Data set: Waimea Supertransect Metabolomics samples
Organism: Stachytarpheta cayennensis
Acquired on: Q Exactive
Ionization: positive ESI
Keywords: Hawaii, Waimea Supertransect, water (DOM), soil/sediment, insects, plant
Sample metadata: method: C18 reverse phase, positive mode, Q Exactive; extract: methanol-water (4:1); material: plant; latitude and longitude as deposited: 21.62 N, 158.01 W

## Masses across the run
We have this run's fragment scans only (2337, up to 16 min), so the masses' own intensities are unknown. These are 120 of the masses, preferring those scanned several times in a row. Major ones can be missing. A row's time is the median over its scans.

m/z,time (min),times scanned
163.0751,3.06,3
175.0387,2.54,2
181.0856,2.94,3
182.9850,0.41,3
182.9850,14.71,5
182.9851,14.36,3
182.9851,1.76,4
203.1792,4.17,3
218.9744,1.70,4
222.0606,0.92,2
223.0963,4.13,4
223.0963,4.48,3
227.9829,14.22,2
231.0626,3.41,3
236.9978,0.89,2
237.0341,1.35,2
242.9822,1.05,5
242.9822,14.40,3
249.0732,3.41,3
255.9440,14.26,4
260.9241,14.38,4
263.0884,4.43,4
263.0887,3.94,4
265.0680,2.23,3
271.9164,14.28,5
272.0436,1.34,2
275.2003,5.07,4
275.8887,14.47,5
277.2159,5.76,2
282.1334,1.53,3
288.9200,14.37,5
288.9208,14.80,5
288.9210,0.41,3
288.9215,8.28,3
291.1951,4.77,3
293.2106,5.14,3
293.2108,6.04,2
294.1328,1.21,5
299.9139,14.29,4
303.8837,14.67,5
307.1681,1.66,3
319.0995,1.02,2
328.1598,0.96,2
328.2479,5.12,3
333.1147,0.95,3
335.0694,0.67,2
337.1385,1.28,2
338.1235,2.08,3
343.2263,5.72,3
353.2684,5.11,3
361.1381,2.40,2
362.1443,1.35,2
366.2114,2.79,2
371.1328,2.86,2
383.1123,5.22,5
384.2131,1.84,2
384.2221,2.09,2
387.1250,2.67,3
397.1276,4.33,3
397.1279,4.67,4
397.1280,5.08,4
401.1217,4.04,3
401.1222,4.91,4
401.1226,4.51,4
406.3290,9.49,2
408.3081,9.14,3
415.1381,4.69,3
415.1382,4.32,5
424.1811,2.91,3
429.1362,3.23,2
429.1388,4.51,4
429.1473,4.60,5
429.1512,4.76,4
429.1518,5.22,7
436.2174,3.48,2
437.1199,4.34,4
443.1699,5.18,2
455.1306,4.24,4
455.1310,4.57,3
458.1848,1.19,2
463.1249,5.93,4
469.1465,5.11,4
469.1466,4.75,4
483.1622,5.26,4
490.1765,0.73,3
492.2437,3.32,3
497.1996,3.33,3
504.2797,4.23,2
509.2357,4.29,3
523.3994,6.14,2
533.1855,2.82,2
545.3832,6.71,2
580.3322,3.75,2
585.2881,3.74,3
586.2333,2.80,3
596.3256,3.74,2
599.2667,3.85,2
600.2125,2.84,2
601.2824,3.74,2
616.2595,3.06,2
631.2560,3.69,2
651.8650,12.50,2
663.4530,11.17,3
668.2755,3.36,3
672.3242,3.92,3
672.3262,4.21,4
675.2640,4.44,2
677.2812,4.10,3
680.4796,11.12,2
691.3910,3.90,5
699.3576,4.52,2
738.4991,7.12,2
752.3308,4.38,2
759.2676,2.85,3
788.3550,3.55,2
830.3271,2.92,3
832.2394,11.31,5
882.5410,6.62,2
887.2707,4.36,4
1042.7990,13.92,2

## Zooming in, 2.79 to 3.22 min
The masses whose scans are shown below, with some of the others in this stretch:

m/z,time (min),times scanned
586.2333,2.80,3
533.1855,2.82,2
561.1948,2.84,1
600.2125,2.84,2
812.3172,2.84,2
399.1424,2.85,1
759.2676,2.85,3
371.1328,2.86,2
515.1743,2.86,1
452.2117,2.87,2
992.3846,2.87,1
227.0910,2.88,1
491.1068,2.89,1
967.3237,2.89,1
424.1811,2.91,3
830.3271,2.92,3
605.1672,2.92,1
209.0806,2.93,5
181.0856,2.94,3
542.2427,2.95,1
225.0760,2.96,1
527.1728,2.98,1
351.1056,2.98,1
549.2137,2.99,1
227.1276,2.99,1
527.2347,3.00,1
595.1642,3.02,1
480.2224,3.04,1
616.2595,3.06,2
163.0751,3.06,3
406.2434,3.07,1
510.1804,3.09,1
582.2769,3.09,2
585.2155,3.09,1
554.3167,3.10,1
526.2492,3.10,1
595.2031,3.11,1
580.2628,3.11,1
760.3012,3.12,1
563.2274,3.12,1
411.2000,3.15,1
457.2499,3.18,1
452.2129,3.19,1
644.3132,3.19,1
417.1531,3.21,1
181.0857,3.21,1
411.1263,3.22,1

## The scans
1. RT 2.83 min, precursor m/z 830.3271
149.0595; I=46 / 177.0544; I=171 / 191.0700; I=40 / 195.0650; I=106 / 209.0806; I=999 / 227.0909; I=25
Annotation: Ion C34H56NO22+, likely [2M+NH4]+ of C17H26O11; structure open. (p = 0.85). Likely class: Prenol lipids. This ion alone may not settle the call.
Fragment ions:
  149.0595: C9H9O2+
  177.0544: C10H9O3+
  191.0700: C11H11O3+
  195.0650: C10H11O4+
  209.0806: C11H13O4+

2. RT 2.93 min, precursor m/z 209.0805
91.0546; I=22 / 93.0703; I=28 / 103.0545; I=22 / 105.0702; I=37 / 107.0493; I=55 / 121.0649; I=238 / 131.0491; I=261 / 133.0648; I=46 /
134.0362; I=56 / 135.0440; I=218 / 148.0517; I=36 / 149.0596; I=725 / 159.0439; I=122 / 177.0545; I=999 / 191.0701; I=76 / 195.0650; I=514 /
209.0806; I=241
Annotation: Ion formula C11H13O4+; adduct and structure open. (p = 1.00).
Fragment ions:
  107.0493: C7H7O+ (loss of C4H6O3)
  121.0649: C8H9O+ (loss of C3H4O3)
  131.0491: C9H7O+ (loss of C2H6O3)
  133.0648: C9H9O+ (loss of C2H4O3)
  135.0440: C8H7O2+ (loss of C3H6O2)
  149.0596: C9H9O2+ (loss of C2H4O2)
  159.0439: C10H7O2+
  177.0545: C10H9O3+ (loss of CH4O)
  191.0701: C11H11O3+ (loss of H2O)
  195.0650: C10H11O4+ (loss of CH2)
  209.0806: precursor

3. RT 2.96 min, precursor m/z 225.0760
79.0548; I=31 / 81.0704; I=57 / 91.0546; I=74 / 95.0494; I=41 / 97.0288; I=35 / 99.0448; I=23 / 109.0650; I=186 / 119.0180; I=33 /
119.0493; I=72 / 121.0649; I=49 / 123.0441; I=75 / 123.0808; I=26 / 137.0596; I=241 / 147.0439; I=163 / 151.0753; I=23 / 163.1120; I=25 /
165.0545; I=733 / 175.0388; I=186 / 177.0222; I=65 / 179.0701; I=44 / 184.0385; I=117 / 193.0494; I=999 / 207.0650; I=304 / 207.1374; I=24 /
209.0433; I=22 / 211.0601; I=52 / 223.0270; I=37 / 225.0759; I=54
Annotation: Level 3: related to the [M+H]+ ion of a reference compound, COCC(=O)c1c(O)cc(O)cc1O, with +C2H2 (+26.0157 Da). Ion C11H13O5+, neutral C11H12O5. Treat the relationship as a lead only.
Fragment ions:
  79.0548: C6H7+ (loss of C5H6O5)
  91.0546: C7H7+ (loss of C4H6O5)
  109.0650: C7H9O+ (loss of C4H4O4)
  119.0493: C8H7O+ (loss of C3H6O4)
  123.0441: C7H7O2+ (loss of C4H6O3)
  137.0596: C8H9O2+ (loss of C3H4O3)
  147.0439: C9H7O2+ (loss of C2H6O3)
  151.0753: C9H11O2+ (loss of C2H2O3)
  165.0545: C9H9O3+ (loss of C2H4O2)
  175.0388: C10H7O3+
  179.0701: C10H11O3+ (loss of CH2O2)
  193.0494: C10H9O4+ (loss of CH4O)
  207.0650: C11H11O4+ (loss of H2O)
  225.0759: precursor

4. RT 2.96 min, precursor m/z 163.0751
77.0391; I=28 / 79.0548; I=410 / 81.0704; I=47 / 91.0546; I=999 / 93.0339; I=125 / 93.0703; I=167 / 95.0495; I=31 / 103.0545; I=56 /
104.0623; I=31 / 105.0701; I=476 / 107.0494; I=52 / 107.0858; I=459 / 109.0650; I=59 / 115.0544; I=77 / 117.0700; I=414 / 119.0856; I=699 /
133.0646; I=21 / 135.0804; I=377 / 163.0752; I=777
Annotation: Ion formula C10H11O2+; adduct and structure open. (p = 1.00).
Fragment ions:
  79.0548: C6H7+ (loss of C4H4O2)
  81.0704: C6H9+ (loss of C4H2O2)
  91.0546: C7H7+ (loss of C3H4O2)
  93.0339: C6H5O+ (loss of C4H6O)
  93.0703: C7H9+ (loss of C3H2O2)
  103.0545: C8H7+ (loss of C2H4O2)
  105.0701: C8H9+ (loss of C2H2O2)
  107.0494: C7H7O+ (loss of C3H4O)
  107.0858: C8H11+ (loss of C2O2)
  109.0650: C7H9O+ (loss of C3H2O)
  115.0544: C9H7+ (loss of CH4O2)
  117.0700: C9H9+ (loss of CH2O2)
  119.0856: C9H11+ (loss of CO2)
  135.0804: C9H11O+ (loss of CO)
  163.0752: precursor

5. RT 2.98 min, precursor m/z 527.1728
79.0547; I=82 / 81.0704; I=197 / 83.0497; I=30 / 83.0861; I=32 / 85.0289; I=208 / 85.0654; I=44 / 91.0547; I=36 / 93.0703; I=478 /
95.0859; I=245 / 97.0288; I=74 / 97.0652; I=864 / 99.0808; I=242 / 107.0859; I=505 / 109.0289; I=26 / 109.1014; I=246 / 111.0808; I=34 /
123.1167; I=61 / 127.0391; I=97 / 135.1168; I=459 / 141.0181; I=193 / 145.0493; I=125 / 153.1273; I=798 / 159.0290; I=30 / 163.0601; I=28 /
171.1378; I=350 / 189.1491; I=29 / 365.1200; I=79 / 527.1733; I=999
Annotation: Tentative composition C22H32NaO13+. (p = 0.50).
Fragment ions:
  79.0547: C6H7+
  81.0704: C6H9+
  85.0289: C4H5O2+
  85.0654: C5H9O+
  91.0547: C7H7+
  93.0703: C7H9+
  95.0859: C7H11+
  97.0288: C5H5O2+
  97.0652: C6H9O+
  99.0808: C6H11O+
  107.0859: C8H11+
  109.1014: C8H13+
  123.1167: C9H15+
  127.0391: C6H7O3+
  135.1168: C10H15+
  141.0181: C6H5O4+
  145.0493: C6H9O4+
  153.1273: C10H17O+
  171.1378: C10H19O2+
  365.1200: C16H22NaO8+ (loss of C6H10O5)
  527.1733: precursor

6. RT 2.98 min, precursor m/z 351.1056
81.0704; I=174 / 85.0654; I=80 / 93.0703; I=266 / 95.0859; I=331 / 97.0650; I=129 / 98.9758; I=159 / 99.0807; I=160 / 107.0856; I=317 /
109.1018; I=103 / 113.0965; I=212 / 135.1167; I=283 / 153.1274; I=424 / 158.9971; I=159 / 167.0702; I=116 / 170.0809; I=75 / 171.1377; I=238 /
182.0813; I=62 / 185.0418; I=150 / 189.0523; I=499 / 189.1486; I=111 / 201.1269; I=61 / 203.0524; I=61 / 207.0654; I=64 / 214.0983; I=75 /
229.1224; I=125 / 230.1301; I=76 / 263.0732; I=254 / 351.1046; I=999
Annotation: Tentative composition C15H20NaO8+. This ion alone may not settle the call. (p = 0.70).
Fragment ions:
  81.0704: C6H9+
  85.0654: C5H9O+
  93.0703: C7H9+
  95.0859: C7H11+
  97.0650: C6H9O+
  99.0807: C6H11O+
  107.0856: C8H11+
  109.1018: C8H13+
  113.0965: C7H13O+
  135.1167: C10H15+
  153.1274: C10H17O+ (loss of C5H3NaO7)
  167.0702: C9H11O3+ (loss of C6H9NaO5)
  185.0418: C6H10NaO5+ (loss of C9H10O3)
  189.0523: C9H10NaO3+ (loss of C6H10O5)
  203.0524: C6H12NaO6+ (loss of C9H8O2)
  207.0654: C11H11O4+ (loss of C4H9NaO4)
  214.0983: C14H14O2+•
  263.0732: C8H16NaO8+ (loss of C7H4)
  351.1046: precursor

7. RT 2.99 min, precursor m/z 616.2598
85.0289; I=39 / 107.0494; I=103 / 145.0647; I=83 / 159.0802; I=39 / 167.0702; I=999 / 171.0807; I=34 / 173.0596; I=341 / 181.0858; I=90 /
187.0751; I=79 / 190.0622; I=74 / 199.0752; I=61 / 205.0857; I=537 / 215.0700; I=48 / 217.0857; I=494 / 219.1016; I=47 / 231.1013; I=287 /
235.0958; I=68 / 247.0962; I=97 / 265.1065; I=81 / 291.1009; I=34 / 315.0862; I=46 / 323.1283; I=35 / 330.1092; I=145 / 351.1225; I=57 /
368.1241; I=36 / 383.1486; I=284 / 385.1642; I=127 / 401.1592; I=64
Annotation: Ion C28H42NO14+, likely [M+NH4]+ of C28H38O14; structure open. (p = 0.99).
Fragment ions:
  107.0494: C7H7O+
  145.0647: C10H9O+
  167.0702: C9H11O3+
  173.0596: C11H9O2+
  181.0858: C10H13O3+
  187.0751: C12H11O2+
  199.0752: C13H11O2+
  205.0857: C12H13O3+
  215.0700: C13H11O3+
  217.0857: C13H13O3+
  219.1016: C13H15O3+
  231.1013: C14H15O3+
  235.0958: C13H15O4+
  247.0962: C14H15O4+
  265.1065: C14H17O5+
  315.0862: C17H15O6+
  330.1092: C18H18O6+•

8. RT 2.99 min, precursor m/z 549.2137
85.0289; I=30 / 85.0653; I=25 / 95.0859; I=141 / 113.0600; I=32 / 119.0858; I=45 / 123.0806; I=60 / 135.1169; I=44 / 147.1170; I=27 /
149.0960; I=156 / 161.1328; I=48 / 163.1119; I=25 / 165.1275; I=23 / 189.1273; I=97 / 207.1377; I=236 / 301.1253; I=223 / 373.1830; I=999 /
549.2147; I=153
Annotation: Tentative composition C22H38NaO14+. This ion alone may not settle the call. (p = 0.54).
Fragment ions:
  95.0859: C7H11+
  119.0858: C9H11+
  123.0806: C8H11O+
  135.1169: C10H15+
  149.0960: C10H13O+
  161.1328: C12H17+
  189.1273: C13H17O+
  207.1377: C13H19O2+
  301.1253: C12H22NaO7+
  373.1830: C16H30NaO8+ (loss of C6H8O6)
  549.2147: precursor

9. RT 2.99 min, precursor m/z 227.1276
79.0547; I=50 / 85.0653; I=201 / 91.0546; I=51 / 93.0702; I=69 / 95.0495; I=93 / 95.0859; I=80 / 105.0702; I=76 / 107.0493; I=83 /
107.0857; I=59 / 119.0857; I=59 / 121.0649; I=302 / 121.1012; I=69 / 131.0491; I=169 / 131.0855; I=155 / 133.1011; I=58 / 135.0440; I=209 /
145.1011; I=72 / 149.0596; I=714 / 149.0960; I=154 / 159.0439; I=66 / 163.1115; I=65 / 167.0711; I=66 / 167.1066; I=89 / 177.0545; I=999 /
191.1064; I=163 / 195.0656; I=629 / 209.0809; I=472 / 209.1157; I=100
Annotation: Ion C12H19O4+, likely [M+H]+ of C12H18O4; structure open. Much of the strong signal is not assigned to this ion.

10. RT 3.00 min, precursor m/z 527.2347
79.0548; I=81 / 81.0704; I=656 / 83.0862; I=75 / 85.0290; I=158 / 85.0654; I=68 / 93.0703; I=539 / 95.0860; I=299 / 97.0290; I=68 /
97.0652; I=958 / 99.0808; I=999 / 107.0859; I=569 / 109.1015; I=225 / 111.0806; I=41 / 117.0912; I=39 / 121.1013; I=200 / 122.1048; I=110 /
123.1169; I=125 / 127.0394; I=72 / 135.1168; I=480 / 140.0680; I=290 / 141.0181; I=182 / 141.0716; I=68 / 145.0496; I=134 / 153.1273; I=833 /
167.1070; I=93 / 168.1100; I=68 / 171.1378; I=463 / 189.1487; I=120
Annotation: Low-mass fragments fit 171.1378 C10H19O2+, 167.1070 C10H15O2+, 153.1273 C10H17O+, 145.0496 C6H9O4+, 141.0181 C6H5O4+, 135.1168 C10H15+, 127.0394 C6H7O3+, 123.1169 C9H15+, 121.1013 C9H13+, 109.1015 C8H13+, 107.0859 C8H11+, 99.0808 C6H11O+, 97.0652 C6H9O+, 95.0860 C7H11+, 93.0703 C7H9+.

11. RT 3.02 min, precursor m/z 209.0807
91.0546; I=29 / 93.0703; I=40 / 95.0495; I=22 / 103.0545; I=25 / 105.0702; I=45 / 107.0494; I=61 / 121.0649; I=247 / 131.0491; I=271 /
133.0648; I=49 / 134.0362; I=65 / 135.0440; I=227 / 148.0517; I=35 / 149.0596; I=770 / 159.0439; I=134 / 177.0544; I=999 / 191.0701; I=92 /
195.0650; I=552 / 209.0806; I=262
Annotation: Ion formula C11H13O4+; adduct and structure open. (p = 1.00).
Fragment ions:
  105.0702: C8H9+ (loss of C3H4O4)
  107.0494: C7H7O+ (loss of C4H6O3)
  121.0649: C8H9O+ (loss of C3H4O3)
  131.0491: C9H7O+ (loss of C2H6O3)
  133.0648: C9H9O+ (loss of C2H4O3)
  135.0440: C8H7O2+ (loss of C3H6O2)
  149.0596: C9H9O2+ (loss of C2H4O2)
  159.0439: C10H7O2+
  177.0544: C10H9O3+ (loss of CH4O)
  191.0701: C11H11O3+ (loss of H2O)
  195.0650: C10H11O4+ (loss of CH2)
  209.0806: precursor

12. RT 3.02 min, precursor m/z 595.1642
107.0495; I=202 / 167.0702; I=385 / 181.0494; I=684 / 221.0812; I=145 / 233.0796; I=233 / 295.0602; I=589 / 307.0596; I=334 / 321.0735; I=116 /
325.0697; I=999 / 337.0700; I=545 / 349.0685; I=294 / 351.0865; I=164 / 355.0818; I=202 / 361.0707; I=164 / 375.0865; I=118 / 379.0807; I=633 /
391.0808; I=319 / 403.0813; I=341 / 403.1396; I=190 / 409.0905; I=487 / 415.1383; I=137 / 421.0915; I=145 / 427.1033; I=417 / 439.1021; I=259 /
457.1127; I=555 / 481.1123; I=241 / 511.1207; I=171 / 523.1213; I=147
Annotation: Ion formula C27H31O15+; adduct and structure open. (p = 1.00).
Fragment ions:
  107.0495: C7H7O+
  167.0702: C9H11O3+
  181.0494: C9H9O4+
  221.0812: C12H13O4+
  295.0602: C17H11O5+
  307.0596: C18H11O5+
  337.0700: C19H13O6+
  351.0865: C20H15O6+
  355.0818: C19H15O7+
  403.1396: C21H23O8+ (loss of C6H8O7)
  415.1383: C22H23O8+ (loss of C5H8O7)
  427.1033: C22H19O9+ (loss of C5H12O6)
  457.1127: C23H21O10+ (loss of C4H10O5)
  481.1123: C25H21O10+

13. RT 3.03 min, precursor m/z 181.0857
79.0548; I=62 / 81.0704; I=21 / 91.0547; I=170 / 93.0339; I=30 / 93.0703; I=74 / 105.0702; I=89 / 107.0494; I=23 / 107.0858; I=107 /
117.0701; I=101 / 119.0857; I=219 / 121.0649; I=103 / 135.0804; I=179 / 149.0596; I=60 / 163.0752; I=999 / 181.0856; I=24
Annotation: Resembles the [M+H]+ spectrum of Loliolide (CC1(C)CC(O)CC2(C)OC(=O)C=C12, m/z 197.1172); the precursor differs by -CH4. Formula C10H12O3, [M+H]+. Treat the relationship as a lead only.
Fragment ions:
  79.0548: C6H7+ (loss of C4H6O3)
  81.0704: C6H9+ (loss of C4H4O3)
  91.0547: C7H7+ (loss of C3H6O3)
  93.0339: C6H5O+ (loss of C4H8O2)
  93.0703: C7H9+ (loss of C3H4O3)
  105.0702: C8H9+ (loss of C2H4O3)
  107.0494: C7H7O+ (loss of C3H6O2)
  107.0858: C8H11+ (loss of C2H2O3)
  117.0701: C9H9+ (loss of CH2O2 + H2O)
  119.0857: C9H11+ (loss of CH2O3)
  121.0649: C8H9O+ (loss of C2H4O2)
  135.0804: C9H11O+ (loss of CH2O2)
  163.0752: C10H11O2+ (loss of H2O)
  181.0856: precursor

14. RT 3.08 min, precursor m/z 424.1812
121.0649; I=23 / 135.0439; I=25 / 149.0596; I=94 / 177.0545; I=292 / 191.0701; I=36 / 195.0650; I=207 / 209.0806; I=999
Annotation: This mass peaks at the same time as that of scan 1, and together they fit one molecule, C17H26O11, as [2M+NH4]+ there and [M+NH4]+ here. The ion is then C17H30NO11+.
Candidates for C17H26O11 [M+NH4]+, with the chance of each:
  Ipolamiide, COC(=O)C1=COC(OC2OC(CO)C(O)C(O)C2O)C2C(C)(O)CCC12O 0.29
  5,9-epi-penstemoside, COC(=O)C1=COC(OC2OC(CO)C(O)C(O)C2O)C2C(C)CC(O)C12O 0.06
  Shanzhiside methyl ester, COC(=O)C1=COC(OC2OC(CO)C(O)C(O)C2O)C2C1C(O)CC2(C)O 0.06
  something else 0.59
Fragment ions:
  149.0596: C9H9O2+
  177.0545: C10H9O3+
  195.0650: C10H11O4+
  209.0806: C11H13O4+

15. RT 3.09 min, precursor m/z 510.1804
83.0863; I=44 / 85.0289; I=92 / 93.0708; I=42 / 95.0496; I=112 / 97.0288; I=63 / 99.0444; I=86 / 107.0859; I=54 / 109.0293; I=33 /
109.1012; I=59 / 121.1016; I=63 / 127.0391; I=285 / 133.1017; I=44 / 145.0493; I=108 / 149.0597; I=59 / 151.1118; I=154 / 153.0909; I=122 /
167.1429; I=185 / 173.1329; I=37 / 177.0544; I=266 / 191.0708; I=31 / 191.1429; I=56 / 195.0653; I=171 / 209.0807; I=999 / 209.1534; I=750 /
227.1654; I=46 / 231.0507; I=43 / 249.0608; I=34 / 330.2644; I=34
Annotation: Tentative composition C20H32NO14+. This ion alone may not settle the call. (p = 0.62).
Fragment ions:
  83.0863: C6H11+
  85.0289: C4H5O2+
  93.0708: C7H9+
  95.0496: C6H7O+
  97.0288: C5H5O2+
  99.0444: C5H7O2+
  107.0859: C8H11+
  109.1012: C8H13+
  121.1016: C9H13+
  127.0391: C6H7O3+
  133.1017: C10H13+
  145.0493: C6H9O4+
  149.0597: C9H9O2+
  151.1118: C10H15O+
  153.0909: C9H13O2+
  167.1429: C11H19O+
  177.0544: C10H9O3+
  191.1429: C13H19O+
  195.0653: C10H11O4+
  209.0807: C11H13O4+
  209.1534: C13H21O2+
  231.0507: C9H11O7+

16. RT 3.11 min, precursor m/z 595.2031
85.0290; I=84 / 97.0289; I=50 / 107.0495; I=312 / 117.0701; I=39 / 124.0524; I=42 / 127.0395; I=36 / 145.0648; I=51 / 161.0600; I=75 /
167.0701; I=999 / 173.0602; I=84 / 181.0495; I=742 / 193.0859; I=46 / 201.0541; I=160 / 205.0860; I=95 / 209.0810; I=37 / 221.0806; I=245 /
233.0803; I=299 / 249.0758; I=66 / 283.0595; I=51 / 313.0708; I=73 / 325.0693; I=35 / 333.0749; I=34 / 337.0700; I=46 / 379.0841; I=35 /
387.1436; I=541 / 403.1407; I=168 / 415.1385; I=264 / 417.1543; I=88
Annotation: Tentatively COc1cc(C2OCC3(O)C(c4cc(OC)c(OC5OC(CO)C(O)C(O)C5O)c(OC)c4)OCC23O)cc(OC)c1O or a related isomer (C28H36O15, [M+H-H2O]+). (p = 0.51).
Fragment ions:
  85.0290: C4H5O2+
  97.0289: C5H5O2+
  107.0495: C7H7O+
  145.0648: C10H9O+
  161.0600: C10H9O2+
  167.0701: C9H11O3+
  173.0602: C11H9O2+
  181.0495: C9H9O4+
  193.0859: C11H13O3+
  201.0541: C12H9O3+
  205.0860: C12H13O3+
  221.0806: C12H13O4+
  233.0803: C13H13O4+
  249.0758: C13H13O5+
  283.0595: C16H11O5+
  313.0708: C17H13O6+
  387.1436: C21H23O7+
  415.1385: C22H23O8+ (loss of C6H12O6)
  417.1543: C22H25O8+ (loss of C6H10O6)

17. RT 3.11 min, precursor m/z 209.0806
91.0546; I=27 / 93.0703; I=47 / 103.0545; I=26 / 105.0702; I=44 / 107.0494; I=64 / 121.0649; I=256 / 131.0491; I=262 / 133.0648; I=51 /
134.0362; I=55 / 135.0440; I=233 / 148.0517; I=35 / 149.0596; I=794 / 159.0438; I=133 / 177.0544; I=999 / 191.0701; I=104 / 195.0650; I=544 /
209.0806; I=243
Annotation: Ion formula C11H13O4+; adduct and structure open. May be an in-source fragment. (p = 1.00).
Fragment ions:
  93.0703: C7H9+ (loss of C4H4O4)
  105.0702: C8H9+ (loss of C3H4O4)
  107.0494: C7H7O+ (loss of C4H6O3)
  121.0649: C8H9O+ (loss of C3H4O3)
  131.0491: C9H7O+ (loss of C2H6O3)
  133.0648: C9H9O+ (loss of C2H4O3)
  135.0440: C8H7O2+ (loss of C3H6O2)
  149.0596: C9H9O2+ (loss of C2H4O2)
  159.0438: C10H7O2+
  177.0544: C10H9O3+ (loss of CH4O)
  191.0701: C11H11O3+ (loss of H2O)
  195.0650: C10H11O4+ (loss of CH2)
  209.0806: precursor

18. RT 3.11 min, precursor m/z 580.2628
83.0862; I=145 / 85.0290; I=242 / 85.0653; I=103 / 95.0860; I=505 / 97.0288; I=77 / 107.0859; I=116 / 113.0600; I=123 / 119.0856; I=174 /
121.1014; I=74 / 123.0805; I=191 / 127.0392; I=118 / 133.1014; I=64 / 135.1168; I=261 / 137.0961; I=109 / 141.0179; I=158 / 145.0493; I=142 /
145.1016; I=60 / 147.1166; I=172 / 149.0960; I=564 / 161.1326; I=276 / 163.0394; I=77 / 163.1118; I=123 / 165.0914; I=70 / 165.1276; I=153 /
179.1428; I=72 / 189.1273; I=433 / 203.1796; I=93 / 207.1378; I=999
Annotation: Low-mass fragments fit 165.1276 C11H17O+, 165.0914 C10H13O2+, 163.1118 C11H15O+, 161.1326 C12H17+, 149.0960 C10H13O+, 147.1166 C11H15+, 145.1016 C11H13+, 137.0961 C9H13O+, 135.1168 C10H15+, 133.1014 C10H13+, 127.0392 C6H7O3+, 123.0805 C8H11O+, 121.1014 C9H13+, 119.0856 C9H11+, 113.0600 C6H9O2+, 107.0859 C8H11+, 97.0288 C5H5O2+, 95.0860 C7H11+, 85.0653 C5H9O+, 85.0290 C4H5O2+.

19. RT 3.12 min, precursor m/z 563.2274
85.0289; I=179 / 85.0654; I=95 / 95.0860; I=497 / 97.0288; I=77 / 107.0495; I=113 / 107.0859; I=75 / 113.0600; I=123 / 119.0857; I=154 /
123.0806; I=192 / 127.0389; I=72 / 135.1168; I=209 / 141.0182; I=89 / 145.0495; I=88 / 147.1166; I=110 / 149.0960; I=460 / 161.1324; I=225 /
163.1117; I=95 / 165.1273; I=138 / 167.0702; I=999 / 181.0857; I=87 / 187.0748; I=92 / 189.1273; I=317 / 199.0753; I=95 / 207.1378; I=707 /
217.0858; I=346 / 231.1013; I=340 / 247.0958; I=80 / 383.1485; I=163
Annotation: Formula candidates: C32H35O9+ 0.69. Top candidate: [M+H]+ of C32H34O9. Under C32H35O9+: fragments: 383.1485 C22H23O6+, 247.0958 C14H15O4+, 231.1013 C14H15O3+, 217.0858 C13H13O3+, 207.1378 C13H19O2+, 199.0753 C13H11O2+, 189.1273 C13H17O+, 187.0748 C12H11O2+, 181.0857 C10H13O3+, 167.0702 C9H11O3+, 165.1273 C11H17O+, 163.1117 C11H15O+, 161.1324 C12H17+, 149.0960 C10H13O+, 147.1166 C11H15+, 145.0495 C6H9O4+, 141.0182 C6H5O4+, 135.1168 C10H15+, 127.0389 C6H7O3+, 123.0806 C8H11O+, 119.0857 C9H11+, 113.0600 C6H9O2+, 107.0859 C8H11+, 107.0495 C7H7O+, 97.0288 C5H5O2+, 95.0860 C7H11+, 85.0654 C5H9O+, 85.0289 C4H5O2+.

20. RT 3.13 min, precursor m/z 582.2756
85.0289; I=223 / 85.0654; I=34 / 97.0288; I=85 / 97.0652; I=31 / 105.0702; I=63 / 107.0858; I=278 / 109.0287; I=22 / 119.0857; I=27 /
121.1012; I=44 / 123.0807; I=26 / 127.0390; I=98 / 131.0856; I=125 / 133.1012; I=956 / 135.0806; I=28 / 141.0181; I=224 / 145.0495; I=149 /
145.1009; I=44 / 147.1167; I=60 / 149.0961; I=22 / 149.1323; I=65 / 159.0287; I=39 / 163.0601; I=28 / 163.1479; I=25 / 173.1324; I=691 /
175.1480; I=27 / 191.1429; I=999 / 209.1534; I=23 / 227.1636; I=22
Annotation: Ion C25H44NO14+, likely [M+NH4]+ of C25H40O14; structure open. (p = 0.80).
Fragment ions:
  85.0289: C4H5O2+
  97.0288: C5H5O2+
  105.0702: C8H9+
  107.0858: C8H11+
  121.1012: C9H13+
  127.0390: C6H7O3+
  131.0856: C10H11+
  133.1012: C10H13+
  141.0181: C6H5O4+
  145.0495: C6H9O4+
  145.1009: C11H13+
  147.1167: C11H15+
  149.1323: C11H17+
  173.1324: C13H17+
  191.1429: C13H19O+

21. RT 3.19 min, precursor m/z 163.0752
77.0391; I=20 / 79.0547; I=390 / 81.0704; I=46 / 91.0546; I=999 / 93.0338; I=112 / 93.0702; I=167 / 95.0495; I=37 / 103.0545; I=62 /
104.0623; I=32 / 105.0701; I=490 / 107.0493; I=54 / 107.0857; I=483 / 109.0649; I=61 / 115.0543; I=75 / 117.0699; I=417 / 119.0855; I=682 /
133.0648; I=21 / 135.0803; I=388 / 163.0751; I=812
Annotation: Ion formula C10H11O2+; adduct and structure open. (p = 1.00).
Fragment ions:
  79.0547: C6H7+ (loss of C4H4O2)
  81.0704: C6H9+ (loss of C4H2O2)
  91.0546: C7H7+ (loss of C3H4O2)
  93.0338: C6H5O+ (loss of C4H6O)
  93.0702: C7H9+ (loss of C3H2O2)
  103.0545: C8H7+ (loss of C2H4O2)
  105.0701: C8H9+ (loss of C2H2O2)
  107.0493: C7H7O+ (loss of C3H4O)
  107.0857: C8H11+ (loss of C2O2)
  109.0649: C7H9O+ (loss of C3H2O)
  115.0543: C9H7+ (loss of CH4O2)
  117.0699: C9H9+ (loss of CH2O2)
  119.0855: C9H11+ (loss of CO2)
  135.0803: C9H11O+ (loss of CO)
  163.0751: precursor

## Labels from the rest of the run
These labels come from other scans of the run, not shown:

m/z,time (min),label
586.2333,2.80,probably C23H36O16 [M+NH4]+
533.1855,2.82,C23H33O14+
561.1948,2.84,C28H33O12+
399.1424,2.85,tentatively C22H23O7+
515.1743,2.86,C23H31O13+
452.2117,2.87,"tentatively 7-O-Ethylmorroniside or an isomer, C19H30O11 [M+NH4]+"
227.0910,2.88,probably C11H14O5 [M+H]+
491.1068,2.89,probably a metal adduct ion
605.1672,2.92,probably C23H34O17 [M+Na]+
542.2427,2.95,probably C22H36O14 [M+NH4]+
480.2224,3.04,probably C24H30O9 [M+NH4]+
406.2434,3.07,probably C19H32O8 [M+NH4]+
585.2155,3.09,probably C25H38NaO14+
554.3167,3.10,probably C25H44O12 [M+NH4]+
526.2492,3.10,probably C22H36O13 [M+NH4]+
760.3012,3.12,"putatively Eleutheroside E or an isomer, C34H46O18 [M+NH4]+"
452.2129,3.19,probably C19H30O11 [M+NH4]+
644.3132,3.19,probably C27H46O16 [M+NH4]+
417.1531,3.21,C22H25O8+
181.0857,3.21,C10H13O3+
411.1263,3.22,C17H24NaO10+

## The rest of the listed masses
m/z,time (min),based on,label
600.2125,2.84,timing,probably [M+NH4]+ of the molecule that gives 605.1672 (C23H34O17)
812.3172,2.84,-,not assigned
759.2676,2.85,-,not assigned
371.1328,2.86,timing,probably [M+H-2H2O]+ of the molecule that gives 424.1811 (C17H26O11)
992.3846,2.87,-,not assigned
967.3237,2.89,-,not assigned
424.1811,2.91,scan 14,probably C17H26O11 [M+NH4]+
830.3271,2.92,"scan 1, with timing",probably [2M+NH4]+ of the molecule that gives 424.1811 (C17H26O11)
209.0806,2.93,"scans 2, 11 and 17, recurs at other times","C11H13O4+ (perhaps background, or a peak's tail)"
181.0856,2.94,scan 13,probably C10H12O3 [M+H]+
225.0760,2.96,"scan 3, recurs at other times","probably C11H12O5 [M+H]+ (perhaps background, or a peak's tail)"
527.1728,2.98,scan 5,tentatively C22H32NaO13+
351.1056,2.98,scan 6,tentatively C15H20NaO8+
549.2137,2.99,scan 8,tentatively C22H38NaO14+
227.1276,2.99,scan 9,probably C12H18O4 [M+H]+ (the spectrum may be mixed)
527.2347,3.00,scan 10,not assigned
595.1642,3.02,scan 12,C27H31O15+
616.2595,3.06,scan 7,probably C28H38O14 [M+NH4]+
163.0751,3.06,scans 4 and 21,C10H11O2+
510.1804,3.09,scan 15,tentatively C20H32NO14+
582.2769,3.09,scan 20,probably C25H40O14 [M+NH4]+
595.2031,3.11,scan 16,"tentatively COc1cc(C2OCC3(O)C(c4cc(OC)c(OC5OC(CO)C(O)C(O)C5O)c(OC)c4)OCC23O)cc(OC)c1O or an isomer, C28H36O15 [M+H-H2O]+"
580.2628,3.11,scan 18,not assigned
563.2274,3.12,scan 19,not assigned
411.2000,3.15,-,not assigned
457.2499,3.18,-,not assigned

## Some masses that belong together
- At 2.91 min, 3 masses probably come from one molecule, C17H26O11: 424.1811 [M+NH4]+, 371.1328 [M+H-2H2O]+ and 830.3271 [2M+NH4]+.
- At 2.92 min, 2 masses probably come from one molecule, C23H34O17: 605.1672 [M+Na]+ and 600.2125 [M+NH4]+.